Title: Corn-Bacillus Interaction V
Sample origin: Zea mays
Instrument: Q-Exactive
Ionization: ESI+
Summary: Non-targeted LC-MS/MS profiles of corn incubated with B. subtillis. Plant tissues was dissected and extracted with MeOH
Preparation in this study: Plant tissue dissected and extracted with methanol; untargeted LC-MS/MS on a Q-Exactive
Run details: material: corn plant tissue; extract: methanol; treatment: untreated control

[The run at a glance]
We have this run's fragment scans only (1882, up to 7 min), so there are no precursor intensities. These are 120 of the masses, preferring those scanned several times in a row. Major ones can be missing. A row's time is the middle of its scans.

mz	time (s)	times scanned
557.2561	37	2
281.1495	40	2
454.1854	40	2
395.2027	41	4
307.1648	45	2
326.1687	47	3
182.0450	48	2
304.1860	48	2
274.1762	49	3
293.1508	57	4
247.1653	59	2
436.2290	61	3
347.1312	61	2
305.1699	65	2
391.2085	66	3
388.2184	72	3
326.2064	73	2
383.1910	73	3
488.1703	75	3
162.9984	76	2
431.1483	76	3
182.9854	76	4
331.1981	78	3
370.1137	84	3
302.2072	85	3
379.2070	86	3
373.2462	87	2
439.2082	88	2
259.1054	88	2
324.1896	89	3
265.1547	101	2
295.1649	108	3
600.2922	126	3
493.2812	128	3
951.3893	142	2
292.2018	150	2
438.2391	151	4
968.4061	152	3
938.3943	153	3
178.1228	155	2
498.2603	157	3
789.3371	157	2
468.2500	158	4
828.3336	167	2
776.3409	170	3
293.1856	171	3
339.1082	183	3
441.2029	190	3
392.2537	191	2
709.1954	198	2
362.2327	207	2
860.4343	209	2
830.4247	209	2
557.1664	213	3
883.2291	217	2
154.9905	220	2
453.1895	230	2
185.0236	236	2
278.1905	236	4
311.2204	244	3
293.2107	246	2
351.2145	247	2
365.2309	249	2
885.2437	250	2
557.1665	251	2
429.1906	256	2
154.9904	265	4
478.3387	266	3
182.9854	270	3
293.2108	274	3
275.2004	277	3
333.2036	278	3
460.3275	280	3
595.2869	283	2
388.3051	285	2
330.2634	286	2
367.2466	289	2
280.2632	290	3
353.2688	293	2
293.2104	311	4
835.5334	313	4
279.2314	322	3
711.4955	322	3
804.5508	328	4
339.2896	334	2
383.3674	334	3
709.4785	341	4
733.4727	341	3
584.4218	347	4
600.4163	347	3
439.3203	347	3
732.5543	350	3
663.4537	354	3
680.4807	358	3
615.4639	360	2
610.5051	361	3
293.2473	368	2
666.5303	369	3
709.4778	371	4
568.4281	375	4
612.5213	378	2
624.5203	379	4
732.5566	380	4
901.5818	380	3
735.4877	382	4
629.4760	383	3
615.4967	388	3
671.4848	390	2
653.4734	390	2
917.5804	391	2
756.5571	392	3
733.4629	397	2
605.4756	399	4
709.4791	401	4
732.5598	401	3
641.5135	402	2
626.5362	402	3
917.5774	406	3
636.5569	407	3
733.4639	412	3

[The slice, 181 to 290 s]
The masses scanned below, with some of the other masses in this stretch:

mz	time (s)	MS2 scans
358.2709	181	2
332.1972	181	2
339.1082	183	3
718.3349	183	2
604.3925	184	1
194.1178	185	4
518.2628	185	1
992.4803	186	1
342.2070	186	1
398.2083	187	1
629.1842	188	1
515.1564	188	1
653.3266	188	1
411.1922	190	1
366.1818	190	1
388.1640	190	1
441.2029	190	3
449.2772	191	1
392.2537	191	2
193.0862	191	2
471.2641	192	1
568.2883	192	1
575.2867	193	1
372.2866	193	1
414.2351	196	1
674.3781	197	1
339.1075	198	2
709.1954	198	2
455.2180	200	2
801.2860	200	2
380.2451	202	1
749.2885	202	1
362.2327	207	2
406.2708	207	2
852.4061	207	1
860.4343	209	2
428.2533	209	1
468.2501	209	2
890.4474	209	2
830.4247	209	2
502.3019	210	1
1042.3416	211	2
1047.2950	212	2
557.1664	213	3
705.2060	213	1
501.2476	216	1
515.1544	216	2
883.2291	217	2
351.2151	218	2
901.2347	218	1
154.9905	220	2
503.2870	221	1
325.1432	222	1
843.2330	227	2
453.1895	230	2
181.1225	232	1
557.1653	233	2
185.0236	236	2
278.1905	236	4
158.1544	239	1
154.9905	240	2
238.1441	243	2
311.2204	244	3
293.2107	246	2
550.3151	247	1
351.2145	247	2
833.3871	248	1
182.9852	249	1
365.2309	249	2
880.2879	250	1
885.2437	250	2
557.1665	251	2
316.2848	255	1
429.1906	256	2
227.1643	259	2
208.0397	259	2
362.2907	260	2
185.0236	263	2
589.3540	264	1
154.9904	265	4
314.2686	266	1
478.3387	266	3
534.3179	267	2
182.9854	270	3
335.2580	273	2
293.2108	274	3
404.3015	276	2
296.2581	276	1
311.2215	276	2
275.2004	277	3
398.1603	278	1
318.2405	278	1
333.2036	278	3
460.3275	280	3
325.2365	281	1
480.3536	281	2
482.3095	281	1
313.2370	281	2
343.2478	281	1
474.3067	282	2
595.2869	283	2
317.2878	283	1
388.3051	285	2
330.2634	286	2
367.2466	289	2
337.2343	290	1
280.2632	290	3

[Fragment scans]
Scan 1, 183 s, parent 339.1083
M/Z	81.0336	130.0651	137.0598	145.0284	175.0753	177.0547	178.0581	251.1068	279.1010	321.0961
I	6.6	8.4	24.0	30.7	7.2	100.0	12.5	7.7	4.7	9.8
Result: [M+H-H2O]+ of C16H20O9; a weak lead is HY-N2723, COc1cc(C=CC(=O)OCC2OC(O)C(O)C(O)C2O)ccc1O or something close to it. Likely class: Cinnamic acids and derivatives.
Ranked candidates for C16H20O9 [M+H-H2O]+:
  HY-N2723, COc1cc(C=CC(=O)OCC2OC(O)C(O)C(O)C2O)ccc1O: 0.19
  Feruloyl Hexoside, COc1cc(C=CC(=O)OC2OC(CO)C(O)C(O)C2O)ccc1O: 0.14
  not listed: 0.67
Peaks:
  m/z 81.0336 C5H5O+
  m/z 137.0598 C8H9O2+
  m/z 145.0284 C9H5O2+
  m/z 175.0753 C11H11O2+
  m/z 177.0547 C10H9O3+
  m/z 321.0961 C16H17O7+ loss of H2O

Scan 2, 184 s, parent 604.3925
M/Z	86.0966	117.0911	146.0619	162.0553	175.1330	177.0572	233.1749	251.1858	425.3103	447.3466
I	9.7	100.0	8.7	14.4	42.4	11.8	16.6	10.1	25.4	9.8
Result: C27H58NO13+; most likely C27H54O13 as [M+NH4]+. No structure assigned.
Peaks:
  m/z 117.0911 C6H13O2+
  m/z 162.0553 C9H8NO2+
  m/z 175.1330 C9H19O3+
  m/z 177.0572 C13H7N+•
  m/z 233.1749 C12H25O4+
  m/z 251.1858 C12H27O5+
  m/z 425.3103 C21H45O8+

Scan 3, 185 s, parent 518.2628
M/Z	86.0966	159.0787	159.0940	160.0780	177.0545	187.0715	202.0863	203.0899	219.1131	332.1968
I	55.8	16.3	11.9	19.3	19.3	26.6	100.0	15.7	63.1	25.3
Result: Best ion formula, uncertain: C25H36N5O7+.
Peaks:
  m/z 86.0966 C5H12N+
  m/z 159.0787 C9H9N3+•
  m/z 177.0545 C10H9O3+
  m/z 187.0715 C7H11N2O4+
  m/z 202.0863 C12H12NO2+
  m/z 219.1131 C12H15N2O2+
  m/z 332.1968 C18H26N3O3+

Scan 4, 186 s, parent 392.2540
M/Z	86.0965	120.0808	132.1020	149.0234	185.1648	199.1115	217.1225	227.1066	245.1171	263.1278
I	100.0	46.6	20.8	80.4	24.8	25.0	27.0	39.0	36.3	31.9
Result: C21H34N3O4+; most likely C21H33N3O4 as [M+H]+. No structure assigned. Likely class: Polypeptides.
Ranked candidates for C21H33N3O4 [M+H]+:
  COC(=O)C(Cc1ccccc1)NC(=O)C(NC(=O)C(N)CC(C)C)C(C)C (in silico): 0.11
  not listed: 0.89
Peaks:
  m/z 86.0965 C5H12N+
  m/z 120.0808 C8H10N+
  m/z 132.1020 C6H14NO2+
  m/z 149.0234 C8H5O3+
  m/z 185.1648 C10H21N2O+
  m/z 199.1115 C14H15O+
  m/z 217.1225 C14H17O2+
  m/z 245.1171 C15H17O3+
  m/z 263.1278 C15H19O4+

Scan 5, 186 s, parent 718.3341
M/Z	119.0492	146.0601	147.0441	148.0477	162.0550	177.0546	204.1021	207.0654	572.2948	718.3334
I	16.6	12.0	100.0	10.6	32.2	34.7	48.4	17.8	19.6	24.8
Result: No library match. No formula scored well.

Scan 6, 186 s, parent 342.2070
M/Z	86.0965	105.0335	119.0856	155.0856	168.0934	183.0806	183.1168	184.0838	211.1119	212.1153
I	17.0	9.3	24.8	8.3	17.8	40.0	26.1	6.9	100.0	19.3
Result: Best ion formula, uncertain: C21H28NO3+.
Peaks:
  m/z 86.0965 C5H12N+
  m/z 105.0335 C7H5O+
  m/z 119.0856 C9H11+
  m/z 155.0856 C12H11+
  m/z 168.0934 C13H12+•
  m/z 183.0806 C13H11O+
  m/z 183.1168 C14H15+
  m/z 211.1119 C15H15O+

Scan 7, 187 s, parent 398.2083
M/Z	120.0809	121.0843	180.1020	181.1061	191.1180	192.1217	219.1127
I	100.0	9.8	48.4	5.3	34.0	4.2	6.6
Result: C22H28N3O4+; most likely C22H27N3O4 as [M+H]+. No structure assigned. Likely class: Polypeptides.
Ranked candidates for C22H27N3O4 [M+H]+:
  COC(=O)C(Cc1ccccc1)NC(=O)C(Cc1ccccc1)NC(=O)C(C)N (in silico): 0.16
  COC(=O)C(Cc1ccccc1)NC(=O)C(C)NC(=O)C(N)Cc1ccccc1 (in silico): 0.05
  not listed: 0.79
Peaks:
  m/z 120.0809 C8H10N+
  m/z 180.1020 C10H14NO2+
  m/z 191.1180 C11H15N2O+
  m/z 219.1127 C12H15N2O2+

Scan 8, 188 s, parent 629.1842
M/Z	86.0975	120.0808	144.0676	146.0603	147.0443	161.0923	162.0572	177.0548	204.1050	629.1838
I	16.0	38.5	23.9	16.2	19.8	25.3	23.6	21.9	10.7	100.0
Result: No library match. No formula scored well. Small ions: 161.0923 C6H13N2O3+, 120.0808 C8H10N+, 86.0975 C5H12N+.

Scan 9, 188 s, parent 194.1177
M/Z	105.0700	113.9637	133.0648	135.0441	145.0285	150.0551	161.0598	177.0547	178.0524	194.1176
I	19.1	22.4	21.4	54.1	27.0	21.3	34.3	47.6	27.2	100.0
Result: The ion is C11H16NO2+. A better scan would help confirm this.

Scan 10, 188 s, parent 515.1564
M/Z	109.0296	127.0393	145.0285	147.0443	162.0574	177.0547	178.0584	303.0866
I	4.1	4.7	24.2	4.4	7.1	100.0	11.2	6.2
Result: C26H27O11+; most likely C26H26O11 as [M+H]+. No structure assigned. Likely class: Cinnamic acids and derivatives.
Ranked candidates for C26H28O12 [M+H-H2O]+:
  COc1cc(C=CC(=O)OC2C(O)C(O)C(O)C(OC(=O)C=Cc3ccc(O)c(OC)c3)C2O)ccc1O: 0.09
  COc1cc(C=CC(=O)OC2C(O)C(O)C(OC(=O)C=Cc3ccc(O)c(OC)c3)C(O)C2O)ccc1O: 0.06
  not listed: 0.85
Peaks:
  m/z 127.0393 C6H7O3+
  m/z 145.0285 C9H5O2+
  m/z 147.0443 C9H7O2+
  m/z 177.0547 C10H9O3+
  m/z 303.0866 C16H15O6+

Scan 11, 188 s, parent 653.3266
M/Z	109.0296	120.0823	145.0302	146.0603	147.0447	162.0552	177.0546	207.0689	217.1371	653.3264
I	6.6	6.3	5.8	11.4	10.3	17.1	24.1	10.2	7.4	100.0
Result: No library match. No formula scored well.

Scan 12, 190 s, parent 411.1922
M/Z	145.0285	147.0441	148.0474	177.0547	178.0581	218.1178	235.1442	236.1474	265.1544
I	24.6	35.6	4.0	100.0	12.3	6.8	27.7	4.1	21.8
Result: [M+H]+ of C23H26N2O5, probably COc1cc(C=CC(=O)NCCCCNC(=O)C=Cc2ccc(O)cc2)ccc1O. Likely class: Cinnamic acids and derivatives.
Ranked candidates for C23H26N2O5 [M+H]+:
  COc1cc(C=CC(=O)NCCCCNC(=O)C=Cc2ccc(O)cc2)ccc1O: 0.72
  Coumaroyl feruloylputrescine, COc1cc(C=CC(=O)N(CCCCN)C(=O)C=Cc2ccc(O)cc2)ccc1O: 0.04
  not listed: 0.24
Peaks:
  m/z 145.0285 C9H5O2+
  m/z 147.0441 C9H7O2+ coumaroyl acylium
  m/z 177.0547 C10H9O3+ feruloyl acylium
  m/z 218.1178 C13H16NO2+
  m/z 235.1442 C13H19N2O2+
  m/z 265.1544 C14H21N2O3+

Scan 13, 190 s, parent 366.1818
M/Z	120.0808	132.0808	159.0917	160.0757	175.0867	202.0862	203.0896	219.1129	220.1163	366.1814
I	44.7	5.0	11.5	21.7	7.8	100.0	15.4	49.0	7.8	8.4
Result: [M+H]+ of C21H23N3O3; probably COC(=O)C(Cc1c[nH]c2ccccc12)NC(=O)C(N)Cc1ccccc1 or a near isomer. Likely class: Carboxylic acids and derivatives.
Peaks:
  m/z 120.0808 C8H10N+
  m/z 132.0808 C9H10N+
  m/z 159.0917 C10H11N2+
  m/z 160.0757 C10H10NO+
  m/z 175.0867 C10H11N2O+
  m/z 202.0862 C12H12NO2+
  m/z 219.1129 C12H15N2O2+
  m/z 366.1814 precursor

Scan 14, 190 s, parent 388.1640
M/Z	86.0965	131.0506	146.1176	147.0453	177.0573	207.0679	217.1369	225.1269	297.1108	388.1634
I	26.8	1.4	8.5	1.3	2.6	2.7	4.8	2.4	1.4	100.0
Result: Appears at about the same time as scan 13, and the two masses fit one molecule, C21H23N3O3, as [M+H]+ there and [M+Na]+ here. [M+Na]+ of C21H23N3O3; probably COC(=O)C(Cc1c[nH]c2ccccc12)NC(=O)C(N)Cc1ccccc1 or a near isomer. Likely class: Carboxylic acids and derivatives. This ion alone may not settle the call.
Peaks:
  m/z 86.0965 C5H12N+
  m/z 146.1176 C7H16NO2+
  m/z 207.0679 C14H9NO+•
  m/z 225.1269 C16H17O+
  m/z 388.1634 precursor

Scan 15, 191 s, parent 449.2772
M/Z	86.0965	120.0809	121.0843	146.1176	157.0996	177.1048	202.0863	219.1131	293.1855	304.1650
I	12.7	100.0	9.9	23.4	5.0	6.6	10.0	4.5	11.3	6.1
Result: Best ion formula, uncertain: C23H37N4O5+.
Peaks:
  m/z 86.0965 C5H12N+
  m/z 120.0809 C8H10N+
  m/z 146.1176 C7H16NO2+
  m/z 202.0863 C12H12NO2+
  m/z 219.1131 C12H15N2O2+
  m/z 293.1855 C16H25N2O3+
  m/z 304.1650 C16H22N3O3+

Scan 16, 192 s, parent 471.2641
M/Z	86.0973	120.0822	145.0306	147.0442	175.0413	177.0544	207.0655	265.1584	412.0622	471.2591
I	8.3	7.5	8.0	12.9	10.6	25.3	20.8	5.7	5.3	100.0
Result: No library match. No formula scored well. Small ions: 86.0973 C5H12N+.

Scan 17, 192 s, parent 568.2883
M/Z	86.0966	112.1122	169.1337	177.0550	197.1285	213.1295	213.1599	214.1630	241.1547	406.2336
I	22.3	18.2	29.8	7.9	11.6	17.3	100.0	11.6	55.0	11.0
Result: Best ion formula, uncertain: C27H42N3O10+.
Peaks:
  m/z 86.0966 C5H12N+
  m/z 112.1122 C7H14N+
  m/z 169.1337 C9H17N2O+
  m/z 177.0550 C10H9O3+
  m/z 197.1285 C10H17N2O2+
  m/z 213.1599 C11H21N2O2+
  m/z 241.1547 C12H21N2O3+
  m/z 406.2336 C21H32N3O5+

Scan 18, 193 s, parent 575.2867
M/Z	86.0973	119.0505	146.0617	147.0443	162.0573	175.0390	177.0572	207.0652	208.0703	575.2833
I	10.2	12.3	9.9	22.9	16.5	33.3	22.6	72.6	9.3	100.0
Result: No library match. No formula scored well. Small ions: 86.0973 C5H12N+.

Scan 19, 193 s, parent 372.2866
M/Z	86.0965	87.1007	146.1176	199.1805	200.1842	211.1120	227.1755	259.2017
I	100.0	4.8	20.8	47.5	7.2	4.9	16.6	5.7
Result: C19H38N3O4+; most likely C19H37N3O4 as [M+H]+. No structure assigned.
Peaks:
  m/z 86.0965 C5H12N+
  m/z 146.1176 C7H16NO2+
  m/z 199.1805 C11H23N2O+
  m/z 227.1755 C12H23N2O2+
  m/z 259.2017 C13H27N2O3+

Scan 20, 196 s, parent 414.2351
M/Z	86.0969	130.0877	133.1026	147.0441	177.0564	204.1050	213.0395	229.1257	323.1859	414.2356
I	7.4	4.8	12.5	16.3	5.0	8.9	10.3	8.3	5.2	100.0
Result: Comes out with scan 4, and together they fit one molecule, C21H33N3O4, as [M+H]+ there and [M+Na]+ here. The ion is then C21H33N3NaO4+.
Peaks:
  m/z 86.0969 C5H12N+
  m/z 147.0441 C9H7O2+
  m/z 177.0564 C13H7N+•
  m/z 213.0395 C10H8NNaO3+•
  m/z 414.2356 precursor

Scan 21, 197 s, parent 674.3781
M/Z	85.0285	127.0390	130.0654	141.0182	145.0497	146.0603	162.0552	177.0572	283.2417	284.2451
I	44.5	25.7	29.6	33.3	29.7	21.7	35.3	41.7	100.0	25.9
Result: Best ion formula, uncertain: C33H56NO13+. Likely class: Steroids and steroid derivatives.
Peaks:
  m/z 85.0285 C4H5O2+
  m/z 127.0390 C6H7O3+
  m/z 141.0182 C6H5O4+
  m/z 145.0497 C6H9O4+
  m/z 162.0552 C9H8NO2+
  m/z 177.0572 C13H7N+•
  m/z 283.2417 C21H31+

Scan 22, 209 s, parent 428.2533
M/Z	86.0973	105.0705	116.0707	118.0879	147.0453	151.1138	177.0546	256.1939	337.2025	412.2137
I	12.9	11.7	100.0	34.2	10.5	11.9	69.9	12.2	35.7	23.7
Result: C22H35N3NaO4+; most likely C22H35N3O4 as [M+Na]+. No structure assigned. Likely class: Polypeptides. This ion alone may not settle the call.
Peaks:
  m/z 86.0973 C5H12N+
  m/z 105.0705 C8H9+
  m/z 116.0707 C5H10NO2+
  m/z 177.0546 C10H9O3+
  m/z 256.1939 C17H24N2+•

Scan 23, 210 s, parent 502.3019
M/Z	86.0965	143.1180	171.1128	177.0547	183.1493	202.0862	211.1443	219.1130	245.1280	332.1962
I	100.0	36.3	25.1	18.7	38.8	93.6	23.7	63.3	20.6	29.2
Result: C26H40N5O5+; most likely C26H39N5O5 as [M+H]+. No structure assigned. Likely class: Polypeptides.
Peaks:
  m/z 86.0965 C5H12N+
  m/z 143.1180 C7H15N2O+
  m/z 171.1128 C8H15N2O2+
  m/z 177.0547 C10H9O3+
  m/z 183.1493 C10H19N2O+
  m/z 202.0862 C12H12NO2+
  m/z 211.1443 C11H19N2O2+
  m/z 219.1130 C12H15N2O2+
  m/z 245.1280 C14H17N2O2+
  m/z 332.1962 C18H26N3O3+

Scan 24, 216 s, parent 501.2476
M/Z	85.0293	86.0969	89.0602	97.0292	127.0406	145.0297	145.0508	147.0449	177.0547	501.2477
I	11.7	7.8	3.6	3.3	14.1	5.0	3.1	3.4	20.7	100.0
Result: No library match. No formula scored well. Small ions: 97.0292 C5H5O2+, 89.0602 C4H9O2+, 86.0969 C5H12N+, 85.0293 C4H5O2+.

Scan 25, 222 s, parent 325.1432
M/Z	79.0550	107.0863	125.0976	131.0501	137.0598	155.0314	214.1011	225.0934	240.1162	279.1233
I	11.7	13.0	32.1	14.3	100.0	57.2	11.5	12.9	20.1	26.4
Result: Best ion formula, uncertain: C20H21O4+.

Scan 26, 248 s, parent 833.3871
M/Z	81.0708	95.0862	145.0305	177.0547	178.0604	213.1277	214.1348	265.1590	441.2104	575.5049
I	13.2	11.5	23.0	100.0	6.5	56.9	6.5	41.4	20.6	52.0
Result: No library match. No formula scored well. Small ions: 95.0862 C7H11+, 81.0708 C6H9+.

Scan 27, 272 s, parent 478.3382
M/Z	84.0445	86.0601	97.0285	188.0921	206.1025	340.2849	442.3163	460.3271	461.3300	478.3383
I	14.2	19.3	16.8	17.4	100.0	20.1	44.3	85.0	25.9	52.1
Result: C24H48NO8+; most likely C24H47NO8 as [M+H]+. No structure assigned.
Peaks:
  m/z 84.0445 C4H6NO+
  m/z 86.0601 C4H8NO+
  m/z 97.0285 C5H5O2+
  m/z 188.0921 C8H14NO4+
  m/z 206.1025 C8H16NO5+
  m/z 340.2849 C20H38NO3+
  m/z 442.3163 C24H44NO6+ loss of 2 H2O
  m/z 460.3271 C24H46NO7+ loss of H2O
  m/z 478.3383 precursor

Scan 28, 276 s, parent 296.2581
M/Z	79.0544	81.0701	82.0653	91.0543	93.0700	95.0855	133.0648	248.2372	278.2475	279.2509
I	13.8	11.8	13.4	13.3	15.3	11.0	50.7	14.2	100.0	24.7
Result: The ion is C18H34NO2+.
Peaks:
  m/z 79.0544 C6H7+
  m/z 81.0701 C6H9+
  m/z 82.0653 C5H8N+
  m/z 91.0543 C7H7+
  m/z 93.0700 C7H9+
  m/z 95.0855 C7H11+
  m/z 133.0648 C9H9O+
  m/z 248.2372 C17H30N+ loss of CH4O2
  m/z 278.2475 C18H32NO+ loss of H2O

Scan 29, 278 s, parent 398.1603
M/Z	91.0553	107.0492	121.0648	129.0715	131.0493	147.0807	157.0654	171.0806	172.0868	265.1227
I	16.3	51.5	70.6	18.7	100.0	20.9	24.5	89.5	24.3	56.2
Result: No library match. No formula scored well. Small ions: 91.0553 C7H7+.

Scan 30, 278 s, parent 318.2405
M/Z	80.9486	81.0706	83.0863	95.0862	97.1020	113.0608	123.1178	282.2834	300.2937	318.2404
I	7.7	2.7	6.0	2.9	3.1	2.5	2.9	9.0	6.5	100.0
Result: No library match. No formula scored well. Small ions: 123.1178 C9H15+, 97.1020 C7H13+, 95.0862 C7H11+, 83.0863 C6H11+, 81.0706 C6H9+.

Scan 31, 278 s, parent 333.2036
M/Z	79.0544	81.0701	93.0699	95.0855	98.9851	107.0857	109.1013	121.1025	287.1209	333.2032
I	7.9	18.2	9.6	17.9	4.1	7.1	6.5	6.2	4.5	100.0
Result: Tentatively the lipid FA 18:3;O2 (C18H30O4, [M+Na]+).
Peaks:
  m/z 79.0544 C6H7+
  m/z 81.0701 C6H9+
  m/z 93.0699 C7H9+
  m/z 95.0855 C7H11+
  m/z 107.0857 C8H11+
  m/z 109.1013 C8H13+
  m/z 333.2032 precursor

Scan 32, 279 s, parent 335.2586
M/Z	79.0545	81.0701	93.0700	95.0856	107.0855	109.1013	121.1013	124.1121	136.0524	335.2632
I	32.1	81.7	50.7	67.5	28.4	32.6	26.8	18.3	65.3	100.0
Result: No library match. No formula scored well. Small ions: 124.1121 C8H14N+, 121.1013 C9H13+, 109.1013 C8H13+, 107.0855 C8H11+, 95.0856 C7H11+, 93.0700 C7H9+, 81.0701 C6H9+, 79.0545 C6H7+.

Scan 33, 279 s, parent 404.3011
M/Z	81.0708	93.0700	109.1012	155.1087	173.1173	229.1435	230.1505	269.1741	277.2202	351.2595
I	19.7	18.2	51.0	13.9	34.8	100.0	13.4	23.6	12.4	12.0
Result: C21H42NO6+; most likely C21H38O6 as [M+NH4]+. No structure assigned.
Peaks:
  m/z 81.0708 C6H9+
  m/z 93.0700 C7H9+
  m/z 109.1012 C8H13+
  m/z 173.1173 C9H17O3+
  m/z 229.1435 C12H21O4+

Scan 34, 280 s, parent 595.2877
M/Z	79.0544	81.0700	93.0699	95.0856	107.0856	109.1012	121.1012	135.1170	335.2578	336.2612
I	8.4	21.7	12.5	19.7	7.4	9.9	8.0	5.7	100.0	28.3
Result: Likely the lipid LPI 18:3 (C27H47O12P, [M+H]+).
Peaks:
  m/z 79.0544 C6H7+
  m/z 81.0700 C6H9+
  m/z 93.0699 C7H9+
  m/z 95.0856 C7H11+
  m/z 107.0856 C8H11+
  m/z 109.1012 C8H13+
  m/z 121.1012 C9H13+
  m/z 135.1170 C10H15+
  m/z 335.2578 C21H35O3+

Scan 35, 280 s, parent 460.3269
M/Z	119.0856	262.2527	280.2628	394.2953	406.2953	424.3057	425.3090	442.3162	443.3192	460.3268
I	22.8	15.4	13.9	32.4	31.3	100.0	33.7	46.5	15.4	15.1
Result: The ion is C24H46NO7+.
Peaks:
  m/z 119.0856 C9H11+
  m/z 262.2527 C18H32N+
  m/z 280.2628 C18H34NO+
  m/z 394.2953 C23H40NO4+
  m/z 406.2953 C24H40NO4+ loss of 3 H2O
  m/z 424.3057 C24H42NO5+ loss of 2 H2O
  m/z 442.3162 C24H44NO6+ loss of H2O
  m/z 460.3268 precursor

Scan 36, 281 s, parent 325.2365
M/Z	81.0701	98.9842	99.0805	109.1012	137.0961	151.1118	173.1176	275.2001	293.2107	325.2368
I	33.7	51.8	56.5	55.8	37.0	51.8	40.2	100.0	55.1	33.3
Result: Tentatively the lipid FA 18:3;O2 methyl ester (C19H32O4, [M+H]+).
Peaks:
  m/z 81.0701 C6H9+
  m/z 99.0805 C6H11O+
  m/z 109.1012 C8H13+
  m/z 137.0961 C9H13O+
  m/z 151.1118 C10H15O+
  m/z 173.1176 C9H17O3+
  m/z 275.2001 C18H27O2+
  m/z 293.2107 C18H29O3+ loss of CH4O
  m/z 325.2368 precursor

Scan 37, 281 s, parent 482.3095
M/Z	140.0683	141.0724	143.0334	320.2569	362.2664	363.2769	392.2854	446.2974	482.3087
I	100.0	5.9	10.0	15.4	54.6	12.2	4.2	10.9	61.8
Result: The ion is C24H45NNaO7+. This ion alone may not settle the call.
Peaks:
  m/z 140.0683 C5H11NNaO2+
  m/z 143.0334 C6H7O4+
  m/z 320.2569 C18H35NNaO2+
  m/z 362.2664 C20H37NNaO3+
  m/z 363.2769 C22H37NO3+•
  m/z 482.3087 precursor

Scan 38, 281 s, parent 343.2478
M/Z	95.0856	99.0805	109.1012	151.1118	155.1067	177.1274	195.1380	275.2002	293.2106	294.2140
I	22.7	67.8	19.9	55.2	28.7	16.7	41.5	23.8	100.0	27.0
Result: Tentatively the lipid FA 18:2;O3 methyl ester (C19H34O5, [M+H]+).
Peaks:
  m/z 95.0856 C7H11+
  m/z 99.0805 C6H11O+
  m/z 109.1012 C8H13+
  m/z 151.1118 C10H15O+
  m/z 155.1067 C9H15O2+
  m/z 177.1274 C12H17O+
  m/z 195.1380 C12H19O2+
  m/z 275.2002 C18H27O2+
  m/z 293.2106 C18H29O3+

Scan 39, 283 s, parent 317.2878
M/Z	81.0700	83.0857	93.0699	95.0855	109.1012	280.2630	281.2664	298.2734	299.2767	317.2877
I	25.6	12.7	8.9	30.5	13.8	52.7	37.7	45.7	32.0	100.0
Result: C18H38NO3+; most likely C18H37NO3 as [M+H]+. No structure assigned. The selected precursor is its M+1 isotope peak.

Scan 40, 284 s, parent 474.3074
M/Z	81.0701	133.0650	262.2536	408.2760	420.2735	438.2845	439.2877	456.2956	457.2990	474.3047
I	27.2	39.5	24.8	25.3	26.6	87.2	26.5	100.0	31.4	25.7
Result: Best ion formula, uncertain: C24H44NO8+. A better scan would help confirm this.
Peaks:
  m/z 81.0701 C6H9+
  m/z 133.0650 C9H9O+
  m/z 262.2536 C18H32N+
  m/z 408.2760 C23H38NO5+
  m/z 420.2735 C24H38NO5+ loss of 3 H2O
  m/z 438.2845 C24H40NO6+ loss of 2 H2O
  m/z 456.2956 C24H42NO7+ loss of H2O
  m/z 474.3047 precursor

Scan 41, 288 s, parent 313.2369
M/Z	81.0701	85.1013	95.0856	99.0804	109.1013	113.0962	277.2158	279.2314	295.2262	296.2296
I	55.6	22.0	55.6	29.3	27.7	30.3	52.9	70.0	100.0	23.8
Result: Likely the lipid FA 18:2;O2 (C18H32O4, [M+H]+).
Peaks:
  m/z 81.0701 C6H9+
  m/z 85.1013 C6H13+
  m/z 95.0856 C7H11+
  m/z 99.0804 C6H11O+
  m/z 109.1013 C8H13+
  m/z 113.0962 C7H13O+
  m/z 277.2158 C18H29O2+ loss of 2 H2O
  m/z 295.2262 C18H31O3+ loss of H2O

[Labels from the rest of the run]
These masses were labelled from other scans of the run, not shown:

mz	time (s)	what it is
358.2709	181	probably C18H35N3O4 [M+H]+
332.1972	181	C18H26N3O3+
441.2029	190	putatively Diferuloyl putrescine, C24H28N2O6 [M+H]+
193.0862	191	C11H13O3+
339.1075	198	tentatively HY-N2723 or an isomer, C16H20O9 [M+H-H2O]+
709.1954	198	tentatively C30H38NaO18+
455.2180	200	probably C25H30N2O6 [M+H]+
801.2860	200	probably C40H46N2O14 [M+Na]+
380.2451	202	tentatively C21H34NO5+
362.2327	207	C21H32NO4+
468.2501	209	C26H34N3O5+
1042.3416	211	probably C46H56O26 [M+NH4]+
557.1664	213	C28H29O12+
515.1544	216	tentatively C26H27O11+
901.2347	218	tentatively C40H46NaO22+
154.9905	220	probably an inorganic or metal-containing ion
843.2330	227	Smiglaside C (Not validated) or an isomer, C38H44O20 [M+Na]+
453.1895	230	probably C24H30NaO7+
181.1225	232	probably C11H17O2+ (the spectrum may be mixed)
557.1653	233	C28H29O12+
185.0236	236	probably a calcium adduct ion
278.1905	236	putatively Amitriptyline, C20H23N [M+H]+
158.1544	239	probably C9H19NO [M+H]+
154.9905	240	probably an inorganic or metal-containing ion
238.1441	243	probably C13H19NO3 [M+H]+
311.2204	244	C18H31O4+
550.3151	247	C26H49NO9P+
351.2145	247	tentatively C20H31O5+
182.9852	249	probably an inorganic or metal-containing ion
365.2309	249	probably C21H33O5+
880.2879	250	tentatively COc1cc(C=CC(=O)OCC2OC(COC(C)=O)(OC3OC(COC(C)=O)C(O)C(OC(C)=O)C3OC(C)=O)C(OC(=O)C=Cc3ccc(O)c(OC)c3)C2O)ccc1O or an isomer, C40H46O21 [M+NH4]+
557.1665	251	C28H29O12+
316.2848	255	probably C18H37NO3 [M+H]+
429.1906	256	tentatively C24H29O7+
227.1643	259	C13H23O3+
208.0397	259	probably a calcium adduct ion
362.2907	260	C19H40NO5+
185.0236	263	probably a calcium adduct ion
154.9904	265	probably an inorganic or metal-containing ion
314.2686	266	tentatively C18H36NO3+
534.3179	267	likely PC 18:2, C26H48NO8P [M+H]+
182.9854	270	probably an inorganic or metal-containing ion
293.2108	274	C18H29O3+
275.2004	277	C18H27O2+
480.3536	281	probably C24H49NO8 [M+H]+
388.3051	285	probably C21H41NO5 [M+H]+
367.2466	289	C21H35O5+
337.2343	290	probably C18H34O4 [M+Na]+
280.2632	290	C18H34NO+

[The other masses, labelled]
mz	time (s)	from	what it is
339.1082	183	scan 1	tentatively HY-N2723 or an isomer, C16H20O9 [M+H-H2O]+
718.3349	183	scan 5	unknown
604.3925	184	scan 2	probably C27H54O13 [M+NH4]+
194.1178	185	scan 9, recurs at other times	probably C11H16NO2+ (perhaps background, or a peak's tail)
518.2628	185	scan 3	tentatively C25H36N5O7+
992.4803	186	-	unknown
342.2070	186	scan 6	tentatively C21H28NO3+
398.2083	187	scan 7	probably C22H27N3O4 [M+H]+
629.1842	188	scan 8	unknown
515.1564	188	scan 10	probably C26H26O11 [M+H]+
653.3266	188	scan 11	unknown
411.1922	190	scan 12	likely COc1cc(C=CC(=O)NCCCCNC(=O)C=Cc2ccc(O)cc2)ccc1O, C23H26N2O5 [M+H]+
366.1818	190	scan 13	likely COC(=O)C(Cc1c[nH]c2ccccc12)NC(=O)C(N)Cc1ccccc1 or an isomer, C21H23N3O3 [M+H]+
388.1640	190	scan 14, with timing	probably [M+Na]+ of the molecule that gives 366.1818 (C21H23N3O3)
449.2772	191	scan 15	tentatively C23H37N4O5+
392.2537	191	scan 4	probably C21H33N3O4 [M+H]+
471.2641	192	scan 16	unknown
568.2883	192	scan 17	tentatively C27H42N3O10+
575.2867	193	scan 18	unknown
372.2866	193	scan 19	probably C19H37N3O4 [M+H]+
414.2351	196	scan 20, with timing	probably [M+Na]+ of the molecule that gives 392.2537 (C21H33N3O4)
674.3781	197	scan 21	tentatively C33H56NO13+
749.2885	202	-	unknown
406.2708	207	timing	probably [M+H]+ of the molecule that gives 428.2533 (C22H35N3O4)
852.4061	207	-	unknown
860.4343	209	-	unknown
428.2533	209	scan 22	probably C22H35N3O4 [M+Na]+
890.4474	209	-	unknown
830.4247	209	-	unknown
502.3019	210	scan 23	probably C26H39N5O5 [M+H]+
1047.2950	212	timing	probably [M+Na]+ of the molecule that gives 1042.3416 (C46H56O26)
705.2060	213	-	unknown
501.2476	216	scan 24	unknown
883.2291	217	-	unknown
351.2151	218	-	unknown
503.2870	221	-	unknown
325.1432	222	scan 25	tentatively C20H21O4+
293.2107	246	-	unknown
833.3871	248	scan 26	unknown
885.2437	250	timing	probably [M+Na]+ of the molecule that gives 880.2879 (C40H46O21)
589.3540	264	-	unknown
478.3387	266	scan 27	probably C24H47NO8 [M+H]+
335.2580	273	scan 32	unknown
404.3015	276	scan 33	probably C21H38O6 [M+NH4]+
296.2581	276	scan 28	C18H34NO2+
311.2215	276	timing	probably [M+H]+ of the molecule that gives 333.2036 (tentatively FA 18:3;O2)
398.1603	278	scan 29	unknown
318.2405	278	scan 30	unknown
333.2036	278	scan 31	tentatively FA 18:3;O2, C18H30O4 [M+Na]+
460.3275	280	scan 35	C24H46NO7+
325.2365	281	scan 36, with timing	tentatively FA 18:3;O2 methyl ester, C19H32O4 [M+H]+, though it may just be [M+H-H2O]+ of the molecule that gives 343.2478 (tentatively FA 18:2;O3 methyl ester)
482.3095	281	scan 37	probably C24H45NNaO7+
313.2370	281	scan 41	likely FA 18:2;O2, C18H32O4 [M+H]+
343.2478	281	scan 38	tentatively FA 18:2;O3 methyl ester, C19H34O5 [M+H]+
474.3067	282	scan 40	tentatively C24H44NO8+
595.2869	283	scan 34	likely LPI 18:3, C27H47O12P [M+H]+
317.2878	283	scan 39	perhaps an isotope peak of C18H38NO3+
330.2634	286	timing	probably [M+NH4]+ of the molecule that gives 313.2370 (likely FA 18:2;O2)

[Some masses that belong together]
- At 190 s, 2 masses probably come from one molecule, likely COC(=O)C(Cc1c[nH]c2ccccc12)NC(=O)C(N)Cc1ccccc1 or an isomer (C21H23N3O3): 366.1818 [M+H]+ and 388.1640 [M+Na]+.
- At 191 s, 2 masses probably come from one molecule, C21H33N3O4: 392.2537 [M+H]+ and 414.2351 [M+Na]+.
- At 209 s, 2 masses probably come from one molecule, C22H35N3O4: 428.2533 [M+Na]+ and 406.2708 [M+H]+.
- At 211 s, 2 masses probably come from one molecule, C46H56O26: 1042.3416 [M+NH4]+ and 1047.2950 [M+Na]+.
- At 250 s, 2 masses probably come from one molecule, tentatively COc1cc(C=CC(=O)OCC2OC(COC(C)=O)(OC3OC(COC(C)=O)C(O)C(OC(C)=O)C3OC(C)=O)C(OC(=O)C=Cc3ccc(O)c(OC)c3)C2O)ccc1O or an isomer (C40H46O21): 880.2879 [M+NH4]+ and 885.2437 [M+Na]+.
- At 278 s, 2 masses probably come from one molecule, tentatively FA 18:3;O2 (C18H30O4): 333.2036 [M+Na]+ and 311.2215 [M+H]+.
- At 281 s, 2 masses probably come from one molecule, likely FA 18:2;O2 (C18H32O4): 313.2370 [M+H]+ and 330.2634 [M+NH4]+.